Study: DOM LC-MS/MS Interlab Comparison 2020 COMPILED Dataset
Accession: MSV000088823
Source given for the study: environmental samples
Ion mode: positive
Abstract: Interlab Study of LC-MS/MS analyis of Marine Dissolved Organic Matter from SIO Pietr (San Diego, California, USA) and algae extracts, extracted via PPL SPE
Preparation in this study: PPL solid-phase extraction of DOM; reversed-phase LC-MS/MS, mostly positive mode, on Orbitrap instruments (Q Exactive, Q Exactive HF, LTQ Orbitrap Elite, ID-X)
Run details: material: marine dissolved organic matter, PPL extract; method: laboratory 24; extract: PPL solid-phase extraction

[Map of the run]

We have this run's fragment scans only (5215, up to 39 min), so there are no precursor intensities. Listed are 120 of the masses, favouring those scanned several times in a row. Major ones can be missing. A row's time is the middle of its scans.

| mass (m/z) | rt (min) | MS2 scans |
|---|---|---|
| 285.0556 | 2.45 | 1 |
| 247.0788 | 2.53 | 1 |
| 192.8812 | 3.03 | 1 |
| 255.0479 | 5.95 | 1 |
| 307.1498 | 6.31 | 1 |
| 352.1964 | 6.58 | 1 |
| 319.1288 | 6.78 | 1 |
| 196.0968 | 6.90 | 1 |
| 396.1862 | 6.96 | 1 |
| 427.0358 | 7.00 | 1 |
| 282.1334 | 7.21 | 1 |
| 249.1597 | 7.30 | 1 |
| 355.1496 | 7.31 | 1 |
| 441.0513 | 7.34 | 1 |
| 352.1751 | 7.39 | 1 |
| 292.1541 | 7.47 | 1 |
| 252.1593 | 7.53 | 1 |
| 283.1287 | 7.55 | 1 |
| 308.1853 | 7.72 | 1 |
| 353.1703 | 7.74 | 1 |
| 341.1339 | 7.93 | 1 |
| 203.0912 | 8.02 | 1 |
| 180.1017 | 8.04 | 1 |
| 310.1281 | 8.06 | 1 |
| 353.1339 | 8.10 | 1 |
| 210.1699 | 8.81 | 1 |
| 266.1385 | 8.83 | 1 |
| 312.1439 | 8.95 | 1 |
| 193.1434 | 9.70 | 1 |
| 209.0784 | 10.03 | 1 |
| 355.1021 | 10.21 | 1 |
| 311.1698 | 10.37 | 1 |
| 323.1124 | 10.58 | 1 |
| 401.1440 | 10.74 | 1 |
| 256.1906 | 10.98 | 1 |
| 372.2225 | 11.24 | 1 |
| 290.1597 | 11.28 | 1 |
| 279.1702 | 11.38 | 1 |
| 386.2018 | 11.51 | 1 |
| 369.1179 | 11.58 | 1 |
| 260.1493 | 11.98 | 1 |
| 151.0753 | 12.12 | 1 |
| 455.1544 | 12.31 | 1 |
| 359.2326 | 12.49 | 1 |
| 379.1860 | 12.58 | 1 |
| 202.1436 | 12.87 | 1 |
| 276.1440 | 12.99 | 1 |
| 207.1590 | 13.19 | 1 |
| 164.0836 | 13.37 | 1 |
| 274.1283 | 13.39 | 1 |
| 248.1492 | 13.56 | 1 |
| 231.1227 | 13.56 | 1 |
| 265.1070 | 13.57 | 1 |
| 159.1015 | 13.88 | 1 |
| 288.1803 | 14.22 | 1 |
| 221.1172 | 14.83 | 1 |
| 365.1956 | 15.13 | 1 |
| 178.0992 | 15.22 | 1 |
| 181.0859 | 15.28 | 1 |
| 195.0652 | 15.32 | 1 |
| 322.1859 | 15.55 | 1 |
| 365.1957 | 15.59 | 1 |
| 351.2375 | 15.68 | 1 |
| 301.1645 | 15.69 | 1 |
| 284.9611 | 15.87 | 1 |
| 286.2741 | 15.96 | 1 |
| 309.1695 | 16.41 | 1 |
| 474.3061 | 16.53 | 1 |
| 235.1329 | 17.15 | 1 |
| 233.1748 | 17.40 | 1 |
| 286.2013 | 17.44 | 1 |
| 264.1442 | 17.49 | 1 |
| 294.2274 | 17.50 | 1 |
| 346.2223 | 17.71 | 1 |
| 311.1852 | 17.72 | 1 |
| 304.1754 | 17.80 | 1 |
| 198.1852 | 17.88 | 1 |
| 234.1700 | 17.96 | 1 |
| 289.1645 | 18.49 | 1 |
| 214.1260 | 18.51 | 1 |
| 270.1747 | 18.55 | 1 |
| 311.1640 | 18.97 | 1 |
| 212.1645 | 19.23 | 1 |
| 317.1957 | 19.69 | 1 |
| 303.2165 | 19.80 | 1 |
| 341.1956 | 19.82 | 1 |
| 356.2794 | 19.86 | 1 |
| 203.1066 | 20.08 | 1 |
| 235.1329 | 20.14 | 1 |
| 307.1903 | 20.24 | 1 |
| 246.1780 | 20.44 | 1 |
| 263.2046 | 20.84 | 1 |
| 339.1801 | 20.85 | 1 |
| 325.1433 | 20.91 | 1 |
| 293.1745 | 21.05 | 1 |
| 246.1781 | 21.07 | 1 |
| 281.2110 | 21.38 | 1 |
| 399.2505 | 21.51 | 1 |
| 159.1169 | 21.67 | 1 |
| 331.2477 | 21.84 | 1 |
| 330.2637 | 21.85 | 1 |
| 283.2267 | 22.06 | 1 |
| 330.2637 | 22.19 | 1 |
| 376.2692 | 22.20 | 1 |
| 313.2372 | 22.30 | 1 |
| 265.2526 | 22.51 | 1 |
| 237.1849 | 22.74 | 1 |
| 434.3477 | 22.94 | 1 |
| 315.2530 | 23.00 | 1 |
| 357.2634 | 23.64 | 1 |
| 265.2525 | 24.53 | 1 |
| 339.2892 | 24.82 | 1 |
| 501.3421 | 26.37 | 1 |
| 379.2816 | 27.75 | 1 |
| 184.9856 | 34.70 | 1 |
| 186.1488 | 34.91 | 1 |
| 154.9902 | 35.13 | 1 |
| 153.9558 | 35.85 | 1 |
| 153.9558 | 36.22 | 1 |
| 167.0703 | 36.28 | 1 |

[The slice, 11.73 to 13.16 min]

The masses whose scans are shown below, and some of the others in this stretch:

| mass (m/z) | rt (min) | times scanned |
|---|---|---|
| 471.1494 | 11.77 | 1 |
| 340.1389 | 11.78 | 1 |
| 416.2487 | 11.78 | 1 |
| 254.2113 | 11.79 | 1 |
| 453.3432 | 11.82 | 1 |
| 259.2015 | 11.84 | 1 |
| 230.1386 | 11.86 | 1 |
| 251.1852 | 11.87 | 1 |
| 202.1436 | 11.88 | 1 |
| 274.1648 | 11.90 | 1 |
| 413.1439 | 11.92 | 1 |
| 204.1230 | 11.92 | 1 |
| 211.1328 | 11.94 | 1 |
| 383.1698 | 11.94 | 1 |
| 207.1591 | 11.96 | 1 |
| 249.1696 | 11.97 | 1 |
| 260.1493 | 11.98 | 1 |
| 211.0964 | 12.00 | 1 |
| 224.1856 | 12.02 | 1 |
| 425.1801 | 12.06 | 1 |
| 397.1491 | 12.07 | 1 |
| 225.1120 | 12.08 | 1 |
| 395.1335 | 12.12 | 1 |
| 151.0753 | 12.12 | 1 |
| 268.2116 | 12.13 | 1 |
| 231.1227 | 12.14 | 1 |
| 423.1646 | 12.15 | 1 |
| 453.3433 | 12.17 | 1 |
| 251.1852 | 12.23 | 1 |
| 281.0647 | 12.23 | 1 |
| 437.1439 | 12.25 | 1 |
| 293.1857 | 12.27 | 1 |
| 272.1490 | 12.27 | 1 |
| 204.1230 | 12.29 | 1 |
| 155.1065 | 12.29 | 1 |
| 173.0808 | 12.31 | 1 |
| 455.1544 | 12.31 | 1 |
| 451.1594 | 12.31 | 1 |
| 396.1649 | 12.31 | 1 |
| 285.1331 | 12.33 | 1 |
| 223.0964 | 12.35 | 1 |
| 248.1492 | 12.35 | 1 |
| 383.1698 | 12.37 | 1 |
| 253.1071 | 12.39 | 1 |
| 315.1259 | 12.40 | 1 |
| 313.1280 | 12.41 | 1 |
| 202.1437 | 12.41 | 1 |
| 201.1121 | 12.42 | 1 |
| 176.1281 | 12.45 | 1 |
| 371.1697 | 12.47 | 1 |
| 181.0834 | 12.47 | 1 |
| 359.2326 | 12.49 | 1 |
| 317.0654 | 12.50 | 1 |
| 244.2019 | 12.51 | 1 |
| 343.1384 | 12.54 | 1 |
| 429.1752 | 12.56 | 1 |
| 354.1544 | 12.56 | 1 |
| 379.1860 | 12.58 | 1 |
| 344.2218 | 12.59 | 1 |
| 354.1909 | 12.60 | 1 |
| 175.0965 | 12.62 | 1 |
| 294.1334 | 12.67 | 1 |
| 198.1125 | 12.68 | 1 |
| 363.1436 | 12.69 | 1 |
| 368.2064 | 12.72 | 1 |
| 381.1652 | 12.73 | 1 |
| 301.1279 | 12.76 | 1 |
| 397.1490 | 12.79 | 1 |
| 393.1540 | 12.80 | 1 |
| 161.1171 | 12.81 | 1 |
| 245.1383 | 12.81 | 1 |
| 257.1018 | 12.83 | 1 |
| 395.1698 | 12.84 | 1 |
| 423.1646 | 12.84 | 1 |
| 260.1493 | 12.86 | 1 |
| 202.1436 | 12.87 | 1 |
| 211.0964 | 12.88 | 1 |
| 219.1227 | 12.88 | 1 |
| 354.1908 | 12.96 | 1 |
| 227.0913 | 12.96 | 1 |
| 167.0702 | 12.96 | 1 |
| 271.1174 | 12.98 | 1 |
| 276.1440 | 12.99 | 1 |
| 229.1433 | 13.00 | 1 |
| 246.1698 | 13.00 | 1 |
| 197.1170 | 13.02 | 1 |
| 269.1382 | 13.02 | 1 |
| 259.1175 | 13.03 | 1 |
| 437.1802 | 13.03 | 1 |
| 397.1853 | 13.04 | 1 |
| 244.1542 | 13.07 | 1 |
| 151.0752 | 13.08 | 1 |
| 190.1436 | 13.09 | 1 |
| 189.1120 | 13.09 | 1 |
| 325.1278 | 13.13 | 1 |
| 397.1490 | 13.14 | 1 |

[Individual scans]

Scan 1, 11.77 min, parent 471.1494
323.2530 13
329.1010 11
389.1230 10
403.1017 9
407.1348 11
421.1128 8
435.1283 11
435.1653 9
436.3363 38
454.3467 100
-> Best ion formula, uncertain: C21H27O12+. Much of the strong signal is not assigned to this ion.

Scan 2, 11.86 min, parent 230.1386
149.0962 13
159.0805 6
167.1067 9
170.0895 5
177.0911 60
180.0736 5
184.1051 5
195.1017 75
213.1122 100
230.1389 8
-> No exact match. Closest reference: Isolactarorufin, CC1(C)CC2C(C1)C(C)(O)C13CC1(COC3=O)C2O ([M+NH4]+ 284.1856), shifted by -54.0470 (-C4H6). Ion C11H20NO4+, neutral C11H16O4. The link is tentative.
Fragment ions:
230.1389 precursor
213.1122 C11H17O4+
195.1017 C11H15O3+
177.0911 C11H13O2+
167.1067 C10H15O2+
159.0805 C11H11O+
149.0962 C10H13O+

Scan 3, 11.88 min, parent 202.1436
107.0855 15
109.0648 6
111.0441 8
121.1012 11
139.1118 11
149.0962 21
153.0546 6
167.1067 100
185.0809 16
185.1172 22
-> Level 3: related to the [M+NH4]+ ion of gamma-Decalactone, CCCCCCC1CCC(=O)O1, with +O -H2 (+13.9793 Da). Ion C10H20NO3+, neutral C10H16O3. Treat the relationship as a lead only.
Fragment ions:
185.1172 C10H17O3+
167.1067 C10H15O2+
149.0962 C10H13O+
111.0441 C6H7O2+
109.0648 C7H9O+
107.0855 C8H11+

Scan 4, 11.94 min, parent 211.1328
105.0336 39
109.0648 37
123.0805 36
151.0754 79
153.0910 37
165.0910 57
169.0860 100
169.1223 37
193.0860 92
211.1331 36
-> Ion C12H19O3+, likely [M+H]+ of C12H18O3; structure open.
Structure candidates for C12H18O3 [M+H]+, most likely first:
Jasmonic acid, CCC=CCC1C(=O)CCC1CC(=O)O (13%)
none of these (87%)
Fragment ions:
211.1331 precursor
169.1223 C10H17O2+
169.0860 C9H13O3+
165.0910 C10H13O2+
153.0910 C9H13O2+
151.0754 C9H11O2+
123.0805 C8H11O+
109.0648 C7H9O+
105.0336 C7H5O+

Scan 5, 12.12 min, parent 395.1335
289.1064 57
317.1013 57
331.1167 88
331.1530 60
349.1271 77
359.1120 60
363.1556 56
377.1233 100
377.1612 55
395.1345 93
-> Ion C19H23O9+, likely [M+H]+ of C19H22O9; structure open.
Fragment ions:
395.1345 precursor
377.1233 C19H21O8+
359.1120 C19H19O7+
317.1013 C17H17O6+
289.1064 C16H17O5+

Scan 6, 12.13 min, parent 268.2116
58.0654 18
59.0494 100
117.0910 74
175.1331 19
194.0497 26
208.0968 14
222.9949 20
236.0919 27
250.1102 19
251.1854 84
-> Ion C12H30NO5+, likely [M+NH4]+ of C12H26O5; structure open. Class: Organooxygen compounds.
Structure candidates for C12H26O5 [M+NH4]+, most likely first:
3-[3-[3-(3-hydroxypropoxy)propoxy]propoxy]propan-1-ol, OCCCOCCCOCCCOCCCO (9%)
Tetrapropylene glycol, CC(O)COC(C)COC(C)COC(C)CO (4%)
none of these (87%)
Fragment ions:
251.1854 C12H27O5+
175.1331 C9H19O3+
117.0910 C6H13O2+
59.0494 C3H7O+

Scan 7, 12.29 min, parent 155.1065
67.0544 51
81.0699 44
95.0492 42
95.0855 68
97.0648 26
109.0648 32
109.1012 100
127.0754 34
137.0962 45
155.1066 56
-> Ion C9H15O2+, likely [M+H]+ of C9H14O2; structure open.
Structure candidates for C9H14O2 [M+H]+, most likely first:
5-pent-1-enyloxolan-2-one, CCCC=CC1CCC(=O)O1 (18%)
none of these (82%)
Fragment ions:
155.1066 precursor
137.0962 C9H13O+
127.0754 C7H11O2+
109.1012 C8H13+
109.0648 C7H9O+
97.0648 C6H9O+
95.0855 C7H11+
95.0492 C6H7O+
81.0699 C6H9+
67.0544 C5H7+

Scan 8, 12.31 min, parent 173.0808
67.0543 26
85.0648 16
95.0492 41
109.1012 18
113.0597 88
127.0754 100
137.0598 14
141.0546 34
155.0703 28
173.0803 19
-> Composition C8H13O4+; not identified further.
Fragment ions:
173.0803 precursor
155.0703 C8H11O3+
141.0546 C7H9O3+
137.0598 C8H9O2+
127.0754 C7H11O2+
113.0597 C6H9O2+
95.0492 C6H7O+
85.0648 C5H9O+
67.0543 C5H7+

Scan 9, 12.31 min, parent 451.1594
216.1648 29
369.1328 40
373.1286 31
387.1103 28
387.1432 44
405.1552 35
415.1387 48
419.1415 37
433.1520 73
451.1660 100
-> Precursor loses 2 H2O to 415.1387, CH2O2 to 405.1552, CH2O2 + H2O to 387.1432. Formula: undetermined. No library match.

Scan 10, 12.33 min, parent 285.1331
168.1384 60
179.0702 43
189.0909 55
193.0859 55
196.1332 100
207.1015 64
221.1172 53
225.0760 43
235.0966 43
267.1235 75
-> Ion C14H21O6+, likely [M+H]+ of C14H20O6; structure open.
Fragment ions:
267.1235 C14H19O5+
235.0966 C13H15O4+
225.0760 C11H13O5+
221.1172 C13H17O3+
207.1015 C12H15O3+
193.0859 C11H13O3+
189.0909 C12H13O2+
179.0702 C10H11O3+

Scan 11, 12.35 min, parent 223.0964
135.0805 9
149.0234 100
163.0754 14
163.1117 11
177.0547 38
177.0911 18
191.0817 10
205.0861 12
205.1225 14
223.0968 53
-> Composition C12H15O4+; not identified further.
Fragment ions:
223.0968 precursor
205.0861 C12H13O3+
177.0911 C11H13O2+
177.0547 C10H9O3+
163.0754 C10H11O2+
149.0234 C8H5O3+
135.0805 C9H11O+

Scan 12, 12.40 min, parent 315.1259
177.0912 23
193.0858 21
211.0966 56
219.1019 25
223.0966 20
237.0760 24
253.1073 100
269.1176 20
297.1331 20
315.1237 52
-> Probably not a sample metabolite as such: calcium adduct ion, CaC17H23O3+.

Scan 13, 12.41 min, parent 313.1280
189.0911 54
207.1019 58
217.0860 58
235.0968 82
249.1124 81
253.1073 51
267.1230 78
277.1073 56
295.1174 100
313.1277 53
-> Ion C15H21O7+, likely [M+H]+ of C15H20O7; structure open.
Fragment ions:
313.1277 precursor
295.1174 C15H19O6+
277.1073 C15H17O5+
267.1230 C14H19O5+
253.1073 C13H17O5+
249.1124 C14H17O4+
235.0968 C13H15O4+
217.0860 C13H13O3+
207.1019 C12H15O3+
189.0911 C12H13O2+

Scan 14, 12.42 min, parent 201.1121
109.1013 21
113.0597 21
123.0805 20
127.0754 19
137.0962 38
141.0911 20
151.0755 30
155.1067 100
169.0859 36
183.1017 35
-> Composition C10H17O4+; not identified further.
Fragment ions:
183.1017 C10H15O3+
169.0859 C9H13O3+
155.1067 C9H15O2+
151.0755 C9H11O2+
141.0911 C8H13O2+
137.0962 C9H13O+
127.0754 C7H11O2+
123.0805 C8H11O+
113.0597 C6H9O2+
109.1013 C8H13+

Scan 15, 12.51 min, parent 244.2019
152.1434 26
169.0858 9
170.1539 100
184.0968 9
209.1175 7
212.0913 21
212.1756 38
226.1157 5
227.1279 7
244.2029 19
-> Precursor loses CH4O to 212.1756. Low-mass fragments fit 170.1539 C10H20NO+, 152.1434 C10H18N+. Tentative formulas, best first: C12H26N3O2+ 0.15. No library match.

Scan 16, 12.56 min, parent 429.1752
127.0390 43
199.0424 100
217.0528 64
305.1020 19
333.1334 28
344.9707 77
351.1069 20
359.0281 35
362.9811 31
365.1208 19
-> Best ion formula, uncertain: C20H29O10+. Another ion of the same compound would help confirm this.

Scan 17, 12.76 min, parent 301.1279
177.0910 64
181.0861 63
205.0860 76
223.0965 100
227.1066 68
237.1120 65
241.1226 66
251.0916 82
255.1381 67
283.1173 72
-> Composition C14H21O7+; not identified further.
Fragment ions:
283.1173 C14H19O6+
251.0916 C13H15O5+
237.1120 C13H17O4+
223.0965 C12H15O4+
205.0860 C12H13O3+
181.0861 C10H13O3+
177.0910 C11H13O2+

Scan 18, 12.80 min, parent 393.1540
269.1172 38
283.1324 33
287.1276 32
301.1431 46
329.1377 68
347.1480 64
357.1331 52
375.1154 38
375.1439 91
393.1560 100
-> Ion C20H25O8+, likely [M+H]+ of C20H24O8; structure open.
Fragment ions:
393.1560 precursor
375.1439 C20H23O7+
357.1331 C20H21O6+
329.1377 C19H21O5+
301.1431 C18H21O4+
287.1276 C17H19O4+
283.1324 C18H19O3+
269.1172 C17H17O3+

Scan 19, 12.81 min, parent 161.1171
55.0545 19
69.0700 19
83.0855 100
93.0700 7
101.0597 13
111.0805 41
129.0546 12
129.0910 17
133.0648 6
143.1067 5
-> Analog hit: Suberic acid | O=C(O)CCCCCCC(=O)O | [M+H-H2O]+ | delta +4.0313 | +H4. That gives C8H17O3+. The link is tentative.
Fragment ions:
143.1067 C8H15O2+
111.0805 C7H11O+
93.0700 C7H9+
83.0855 C6H11+
69.0700 C5H9+
55.0545 C4H7+

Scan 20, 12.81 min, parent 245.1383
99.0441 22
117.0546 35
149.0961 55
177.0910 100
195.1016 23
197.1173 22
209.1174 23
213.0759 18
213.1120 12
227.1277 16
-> Ion C12H21O5+, likely [M+H]+ of C12H20O5; structure open.
Fragment ions:
227.1277 C12H19O4+
213.1120 C11H17O4+
209.1174 C12H17O3+
197.1173 C11H17O3+
195.1016 C11H15O3+
177.0910 C11H13O2+
149.0961 C10H13O+
117.0546 C5H9O3+
99.0441 C5H7O2+

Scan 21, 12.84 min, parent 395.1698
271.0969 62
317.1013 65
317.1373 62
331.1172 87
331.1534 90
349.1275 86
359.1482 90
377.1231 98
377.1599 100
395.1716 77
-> Ion C20H27O8+, likely [M+H]+ of C20H26O8; structure open.
Fragment ions:
395.1716 precursor
377.1599 C20H25O7+
359.1482 C20H23O6+
349.1275 C18H21O7+
331.1534 C19H23O5+
331.1172 C18H19O6+
317.1013 C17H17O6+

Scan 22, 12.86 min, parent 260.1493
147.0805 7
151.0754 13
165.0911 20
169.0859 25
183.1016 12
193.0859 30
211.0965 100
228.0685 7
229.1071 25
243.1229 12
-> Composition C12H22NO5+; not identified further.
Fragment ions:
243.1229 C12H19O5+
229.1071 C11H17O5+
211.0965 C11H15O4+
193.0859 C11H13O3+
183.1016 C10H15O3+
169.0859 C9H13O3+
165.0911 C10H13O2+
151.0754 C9H11O2+
147.0805 C10H11O+

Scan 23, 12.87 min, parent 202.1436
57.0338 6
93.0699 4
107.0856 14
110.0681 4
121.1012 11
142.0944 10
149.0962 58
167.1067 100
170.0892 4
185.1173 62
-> Ion C10H20NO3+, likely [M+NH4]+ of C10H16O3; structure open.
Structure candidates for C10H16O3 [M+NH4]+, most likely first:
CC(=O)CCCCC1CCC(=O)O1 (in silico) (17%)
CC(=O)CCC1CC(=O)OC1(C)C (3%)
6,6-dimethyl-5-(2-oxopropyl)oxan-2-one, CC(=O)CC1CCC(=O)OC1(C)C (3%)
none of these (77%)
Fragment ions:
185.1173 C10H17O3+
167.1067 C10H15O2+
149.0962 C10H13O+
121.1012 C9H13+
107.0856 C8H11+
93.0699 C7H9+
57.0338 C3H5O+

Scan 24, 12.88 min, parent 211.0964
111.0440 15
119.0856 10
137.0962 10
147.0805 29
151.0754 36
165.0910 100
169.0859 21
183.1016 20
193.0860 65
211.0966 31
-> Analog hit: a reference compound | CC(C(=O)O)=C1CCC2(C)CCC(=O)C(C)C2C1=O | [M+H]+ | delta -54.0470 | -C4H6. That gives C11H14O4 ([M+H]+). The scaffold is a hypothesis.
Fragment ions:
211.0966 precursor
193.0860 C11H13O3+
183.1016 C10H15O3+
165.0910 C10H13O2+
151.0754 C9H11O2+
147.0805 C10H11O+
137.0962 C9H13O+
119.0856 C9H11+

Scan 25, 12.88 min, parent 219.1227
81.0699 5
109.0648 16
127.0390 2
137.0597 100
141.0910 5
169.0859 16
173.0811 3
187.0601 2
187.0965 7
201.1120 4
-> Ion C10H19O5+, likely [M+H]+ of C10H18O5; structure open.
Fragment ions:
187.0965 C9H15O4+
169.0859 C9H13O3+
141.0910 C8H13O2+
137.0597 C8H9O2+
109.0648 C7H9O+
81.0699 C6H9+

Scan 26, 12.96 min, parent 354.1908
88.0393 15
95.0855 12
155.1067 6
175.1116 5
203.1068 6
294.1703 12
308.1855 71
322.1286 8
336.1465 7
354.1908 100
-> Composition C18H28NO6+; not identified further. Class: Carboxylic acids and derivatives.
Fragment ions:
354.1908 precursor
308.1855 C17H26NO4+
294.1703 C16H24NO4+
203.1068 C13H15O2+
175.1116 C12H15O+
155.1067 C9H15O2+
95.0855 C7H11+
88.0393 C3H6NO2+

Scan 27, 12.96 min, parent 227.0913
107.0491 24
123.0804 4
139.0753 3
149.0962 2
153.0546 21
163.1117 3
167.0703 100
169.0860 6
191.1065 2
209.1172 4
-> Composition C11H15O5+; not identified further.
Fragment ions:
169.0860 C9H13O3+
167.0703 C9H11O3+
153.0546 C8H9O3+
107.0491 C7H7O+

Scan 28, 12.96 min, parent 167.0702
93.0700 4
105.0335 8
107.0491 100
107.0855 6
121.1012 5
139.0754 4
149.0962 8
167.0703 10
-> Composition C9H11O3+; not identified further.
Fragment ions:
167.0703 precursor
139.0754 C8H11O2+
107.0491 C7H7O+
105.0335 C7H5O+

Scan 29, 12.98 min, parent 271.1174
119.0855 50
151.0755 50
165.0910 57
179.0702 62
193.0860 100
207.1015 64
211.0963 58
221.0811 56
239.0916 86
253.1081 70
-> Composition C13H19O6+; not identified further.
Fragment ions:
253.1081 C13H17O5+
239.0916 C12H15O5+
221.0811 C12H13O4+
211.0963 C11H15O4+
207.1015 C12H15O3+
193.0860 C11H13O3+
179.0702 C10H11O3+
165.0910 C10H13O2+
151.0755 C9H11O2+
119.0855 C9H11+

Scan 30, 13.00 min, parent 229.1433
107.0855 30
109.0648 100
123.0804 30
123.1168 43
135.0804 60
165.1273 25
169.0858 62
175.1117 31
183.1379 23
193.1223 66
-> Composition C12H21O4+; not identified further.
Fragment ions:
193.1223 C12H17O2+
183.1379 C11H19O2+
175.1117 C12H15O+
169.0858 C9H13O3+
165.1273 C11H17O+
135.0804 C9H11O+
123.1168 C9H15+
123.0804 C8H11O+
109.0648 C7H9O+
107.0855 C8H11+

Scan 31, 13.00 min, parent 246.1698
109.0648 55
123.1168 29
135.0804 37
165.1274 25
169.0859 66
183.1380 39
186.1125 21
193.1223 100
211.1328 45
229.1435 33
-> Composition C12H24NO4+; not identified further.
Fragment ions:
229.1435 C12H21O4+
211.1328 C12H19O3+
193.1223 C12H17O2+
186.1125 C9H16NO3+
183.1380 C11H19O2+
169.0859 C9H13O3+
165.1274 C11H17O+
135.0804 C9H11O+
123.1168 C9H15+
109.0648 C7H9O+

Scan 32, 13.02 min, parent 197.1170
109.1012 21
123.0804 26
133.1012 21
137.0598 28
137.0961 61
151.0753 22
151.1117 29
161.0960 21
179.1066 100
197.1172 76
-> Composition C11H17O3+; not identified further.
Fragment ions:
197.1172 precursor
179.1066 C11H15O2+
161.0960 C11H13O+
151.1117 C10H15O+
151.0753 C9H11O2+
137.0961 C9H13O+
137.0598 C8H9O2+
133.1012 C10H13+
123.0804 C8H11O+
109.1012 C8H13+

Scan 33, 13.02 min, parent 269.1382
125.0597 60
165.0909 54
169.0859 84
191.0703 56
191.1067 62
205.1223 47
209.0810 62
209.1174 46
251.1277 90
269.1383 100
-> Composition C14H21O5+; not identified further.
Fragment ions:
269.1383 precursor
251.1277 C14H19O4+
209.1174 C12H17O3+
209.0810 C11H13O4+
205.1223 C13H17O2+
191.1067 C12H15O2+
191.0703 C11H11O3+
169.0859 C9H13O3+
165.0909 C10H13O2+
125.0597 C7H9O2+

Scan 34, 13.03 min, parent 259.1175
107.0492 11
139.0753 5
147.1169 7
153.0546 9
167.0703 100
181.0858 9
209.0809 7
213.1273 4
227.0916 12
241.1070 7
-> Ion C12H19O6+, likely [M+H]+ of C12H18O6; structure open.
Fragment ions:
241.1070 C12H17O5+
227.0916 C11H15O5+
209.0809 C11H13O4+
181.0858 C10H13O3+
167.0703 C9H11O3+
153.0546 C8H9O3+
147.1169 C11H15+
139.0753 C8H11O2+
107.0492 C7H7O+

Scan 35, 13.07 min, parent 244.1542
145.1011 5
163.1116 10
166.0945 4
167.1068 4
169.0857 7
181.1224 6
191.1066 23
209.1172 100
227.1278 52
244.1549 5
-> Composition C12H22NO4+; not identified further.
Fragment ions:
244.1549 precursor
227.1278 C12H19O4+
209.1172 C12H17O3+
191.1066 C12H15O2+
181.1224 C11H17O2+
169.0857 C9H13O3+
167.1068 C10H15O2+
163.1116 C11H15O+
145.1011 C11H13+

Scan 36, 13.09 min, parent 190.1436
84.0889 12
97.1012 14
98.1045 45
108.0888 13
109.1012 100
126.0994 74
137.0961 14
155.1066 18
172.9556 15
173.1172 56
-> Ion C9H20NO3+, likely [M+NH4]+ of C9H16O3; structure open.
Fragment ions:
173.1172 C9H17O3+
155.1066 C9H15O2+
137.0961 C9H13O+
109.1012 C8H13+
97.1012 C7H13+

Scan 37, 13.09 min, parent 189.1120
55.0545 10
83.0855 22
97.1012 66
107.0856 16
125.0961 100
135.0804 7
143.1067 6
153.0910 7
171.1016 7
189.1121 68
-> Ion C9H17O4+, likely [M+H]+ of C9H16O4; structure open. Class: Fatty Acyls.
Structure candidates for C9H16O4 [M+H]+, most likely first:
Azelaic acid, O=C(O)CCCCCCCC(=O)O (26%)
3-ethylheptanedioic acid, CCC(CCCC(=O)O)CC(=O)O (3%)
3,4-dimethylheptanedioic acid, CC(CCC(=O)O)C(C)CC(=O)O (3%)
none of these (68%)
Fragment ions:
189.1121 precursor
171.1016 C9H15O3+
153.0910 C9H13O2+
143.1067 C8H15O2+
135.0804 C9H11O+
125.0961 C8H13O+
107.0856 C8H11+
97.1012 C7H13+
83.0855 C6H11+
55.0545 C4H7+

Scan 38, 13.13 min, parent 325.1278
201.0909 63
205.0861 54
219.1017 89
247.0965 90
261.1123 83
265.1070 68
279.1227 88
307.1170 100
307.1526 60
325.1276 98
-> Ion C16H21O7+, likely [M+H]+ of C16H20O7; structure open.
Fragment ions:
325.1276 precursor
307.1170 C16H19O6+
279.1227 C15H19O5+
265.1070 C14H17O5+
261.1123 C15H17O4+
247.0965 C14H15O4+
219.1017 C13H15O3+
205.0861 C12H13O3+
201.0909 C13H13O2+

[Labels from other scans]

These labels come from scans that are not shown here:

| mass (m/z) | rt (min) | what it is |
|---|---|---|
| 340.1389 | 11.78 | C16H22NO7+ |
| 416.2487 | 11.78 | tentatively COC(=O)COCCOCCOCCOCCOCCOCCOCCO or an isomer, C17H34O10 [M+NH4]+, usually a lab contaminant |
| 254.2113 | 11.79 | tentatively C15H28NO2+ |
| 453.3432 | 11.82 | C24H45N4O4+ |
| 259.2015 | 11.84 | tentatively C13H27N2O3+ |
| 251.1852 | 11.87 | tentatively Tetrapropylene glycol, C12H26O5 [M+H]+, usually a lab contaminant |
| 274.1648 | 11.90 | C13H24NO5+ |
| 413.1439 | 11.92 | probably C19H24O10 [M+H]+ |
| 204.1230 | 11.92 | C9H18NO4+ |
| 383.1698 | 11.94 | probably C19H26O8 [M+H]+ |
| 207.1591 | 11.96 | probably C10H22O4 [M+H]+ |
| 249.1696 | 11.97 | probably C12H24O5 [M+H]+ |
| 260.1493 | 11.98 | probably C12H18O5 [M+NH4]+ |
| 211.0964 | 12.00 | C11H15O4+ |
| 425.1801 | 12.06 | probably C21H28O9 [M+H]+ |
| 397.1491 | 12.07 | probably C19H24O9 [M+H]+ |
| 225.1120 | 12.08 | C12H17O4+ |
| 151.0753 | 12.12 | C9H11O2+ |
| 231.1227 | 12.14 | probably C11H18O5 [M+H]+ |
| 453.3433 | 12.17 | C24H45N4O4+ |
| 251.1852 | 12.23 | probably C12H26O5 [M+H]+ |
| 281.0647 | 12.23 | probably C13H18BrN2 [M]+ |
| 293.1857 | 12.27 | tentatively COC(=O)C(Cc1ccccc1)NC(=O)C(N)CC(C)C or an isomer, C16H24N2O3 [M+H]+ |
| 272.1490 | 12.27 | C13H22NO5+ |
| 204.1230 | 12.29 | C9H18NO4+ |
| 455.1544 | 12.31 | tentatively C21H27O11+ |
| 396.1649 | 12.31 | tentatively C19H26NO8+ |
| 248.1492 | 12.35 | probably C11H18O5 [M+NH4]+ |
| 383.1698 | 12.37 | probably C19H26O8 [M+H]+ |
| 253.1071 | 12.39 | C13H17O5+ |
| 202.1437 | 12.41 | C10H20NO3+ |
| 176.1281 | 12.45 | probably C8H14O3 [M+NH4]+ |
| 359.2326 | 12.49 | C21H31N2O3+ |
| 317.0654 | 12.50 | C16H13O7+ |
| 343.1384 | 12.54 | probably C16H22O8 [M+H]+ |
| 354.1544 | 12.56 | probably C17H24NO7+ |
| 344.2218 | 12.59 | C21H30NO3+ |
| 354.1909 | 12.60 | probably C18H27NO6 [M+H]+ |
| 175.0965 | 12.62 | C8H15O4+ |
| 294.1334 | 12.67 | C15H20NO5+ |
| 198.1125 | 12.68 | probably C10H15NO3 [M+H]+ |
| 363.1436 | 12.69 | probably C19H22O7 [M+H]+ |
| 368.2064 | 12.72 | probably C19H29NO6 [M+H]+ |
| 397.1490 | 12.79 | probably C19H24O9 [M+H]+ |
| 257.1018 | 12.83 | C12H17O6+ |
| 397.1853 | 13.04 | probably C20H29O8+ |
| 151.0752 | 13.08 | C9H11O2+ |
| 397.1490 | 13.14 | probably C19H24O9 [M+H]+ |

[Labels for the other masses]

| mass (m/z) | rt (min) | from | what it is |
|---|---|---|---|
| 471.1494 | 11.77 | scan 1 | tentatively C21H27O12+ (the spectrum may be mixed) |
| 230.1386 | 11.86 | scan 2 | probably C11H16O4 [M+NH4]+ |
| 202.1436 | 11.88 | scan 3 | probably C10H16O3 [M+NH4]+ |
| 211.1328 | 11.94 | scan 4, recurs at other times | probably C12H18O3 [M+H]+ (perhaps background, or a peak's tail) |
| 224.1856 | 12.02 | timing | probably [M+NH4]+ of the molecule that gives 207.1591 (C10H22O4) |
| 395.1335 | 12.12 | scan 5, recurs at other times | probably C19H22O9 [M+H]+ (perhaps background, or a peak's tail) |
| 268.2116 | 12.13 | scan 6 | probably C12H26O5 [M+NH4]+ |
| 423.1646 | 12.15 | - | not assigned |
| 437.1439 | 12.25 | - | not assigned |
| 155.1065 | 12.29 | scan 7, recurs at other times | probably C9H14O2 [M+H]+ (perhaps background, or a peak's tail) |
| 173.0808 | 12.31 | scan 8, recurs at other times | C8H13O4+ (perhaps background, or a peak's tail) |
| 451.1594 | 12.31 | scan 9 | not assigned |
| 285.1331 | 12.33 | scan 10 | probably C14H20O6 [M+H]+ |
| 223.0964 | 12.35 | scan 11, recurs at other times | C12H15O4+ (perhaps background, or a peak's tail) |
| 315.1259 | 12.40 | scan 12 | probably a calcium adduct ion |
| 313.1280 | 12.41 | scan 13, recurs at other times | probably C15H20O7 [M+H]+ (perhaps background, or a peak's tail) |
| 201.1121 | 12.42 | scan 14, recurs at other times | C10H17O4+ (perhaps background, or a peak's tail) |
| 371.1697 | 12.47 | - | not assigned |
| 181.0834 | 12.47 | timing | probably [M+Na]+ of the molecule that gives 176.1281 (C8H14O3) |
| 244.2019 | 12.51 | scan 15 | not assigned |
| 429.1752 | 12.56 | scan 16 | tentatively C20H29O10+ |
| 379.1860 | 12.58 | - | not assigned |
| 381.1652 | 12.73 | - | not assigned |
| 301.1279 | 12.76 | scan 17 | C14H21O7+ |
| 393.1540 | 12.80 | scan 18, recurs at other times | probably C20H24O8 [M+H]+ (perhaps background, or a peak's tail) |
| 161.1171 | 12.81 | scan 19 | C8H17O3+ |
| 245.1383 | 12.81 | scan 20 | probably C12H20O5 [M+H]+ |
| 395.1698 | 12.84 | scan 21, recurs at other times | probably C20H26O8 [M+H]+ (perhaps background, or a peak's tail) |
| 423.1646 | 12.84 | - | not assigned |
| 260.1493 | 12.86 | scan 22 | C12H22NO5+ |
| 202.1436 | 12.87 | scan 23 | probably C10H16O3 [M+NH4]+ |
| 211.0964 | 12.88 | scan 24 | probably C11H14O4 [M+H]+ |
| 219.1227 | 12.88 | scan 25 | probably C10H18O5 [M+H]+ |
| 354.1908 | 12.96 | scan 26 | C18H28NO6+ |
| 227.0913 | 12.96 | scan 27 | C11H15O5+ |
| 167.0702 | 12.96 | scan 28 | C9H11O3+ |
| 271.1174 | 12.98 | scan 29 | C13H19O6+ |
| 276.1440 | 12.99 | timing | probably [M+NH4]+ of the molecule that gives 259.1175 (C12H18O6) |
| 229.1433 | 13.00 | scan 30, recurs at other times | C12H21O4+ (perhaps background, or a peak's tail) |
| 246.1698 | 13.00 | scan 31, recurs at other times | C12H24NO4+ (perhaps background, or a peak's tail) |
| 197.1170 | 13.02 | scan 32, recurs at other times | C11H17O3+ (perhaps background, or a peak's tail) |
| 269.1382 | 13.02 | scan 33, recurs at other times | C14H21O5+ (perhaps background, or a peak's tail) |
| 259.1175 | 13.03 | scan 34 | probably C12H18O6 [M+H]+ |
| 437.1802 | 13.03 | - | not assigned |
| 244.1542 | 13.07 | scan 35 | C12H22NO4+ |
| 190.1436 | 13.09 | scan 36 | probably C9H16O3 [M+NH4]+ |
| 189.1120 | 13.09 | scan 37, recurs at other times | probably C9H16O4 [M+H]+ (perhaps background, or a peak's tail) |
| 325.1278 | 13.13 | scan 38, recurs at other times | probably C16H20O7 [M+H]+ (perhaps background, or a peak's tail) |

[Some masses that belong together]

- At 11.96 min, 2 masses probably come from one molecule, C10H22O4: 207.1591 [M+H]+ and 224.1856 [M+NH4]+.
- At 12.45 min, 2 masses probably come from one molecule, C8H14O3: 176.1281 [M+NH4]+ and 181.0834 [M+Na]+.
- At 13.03 min, 2 masses probably come from one molecule, C12H18O6: 259.1175 [M+H]+ and 276.1440 [M+NH4]+.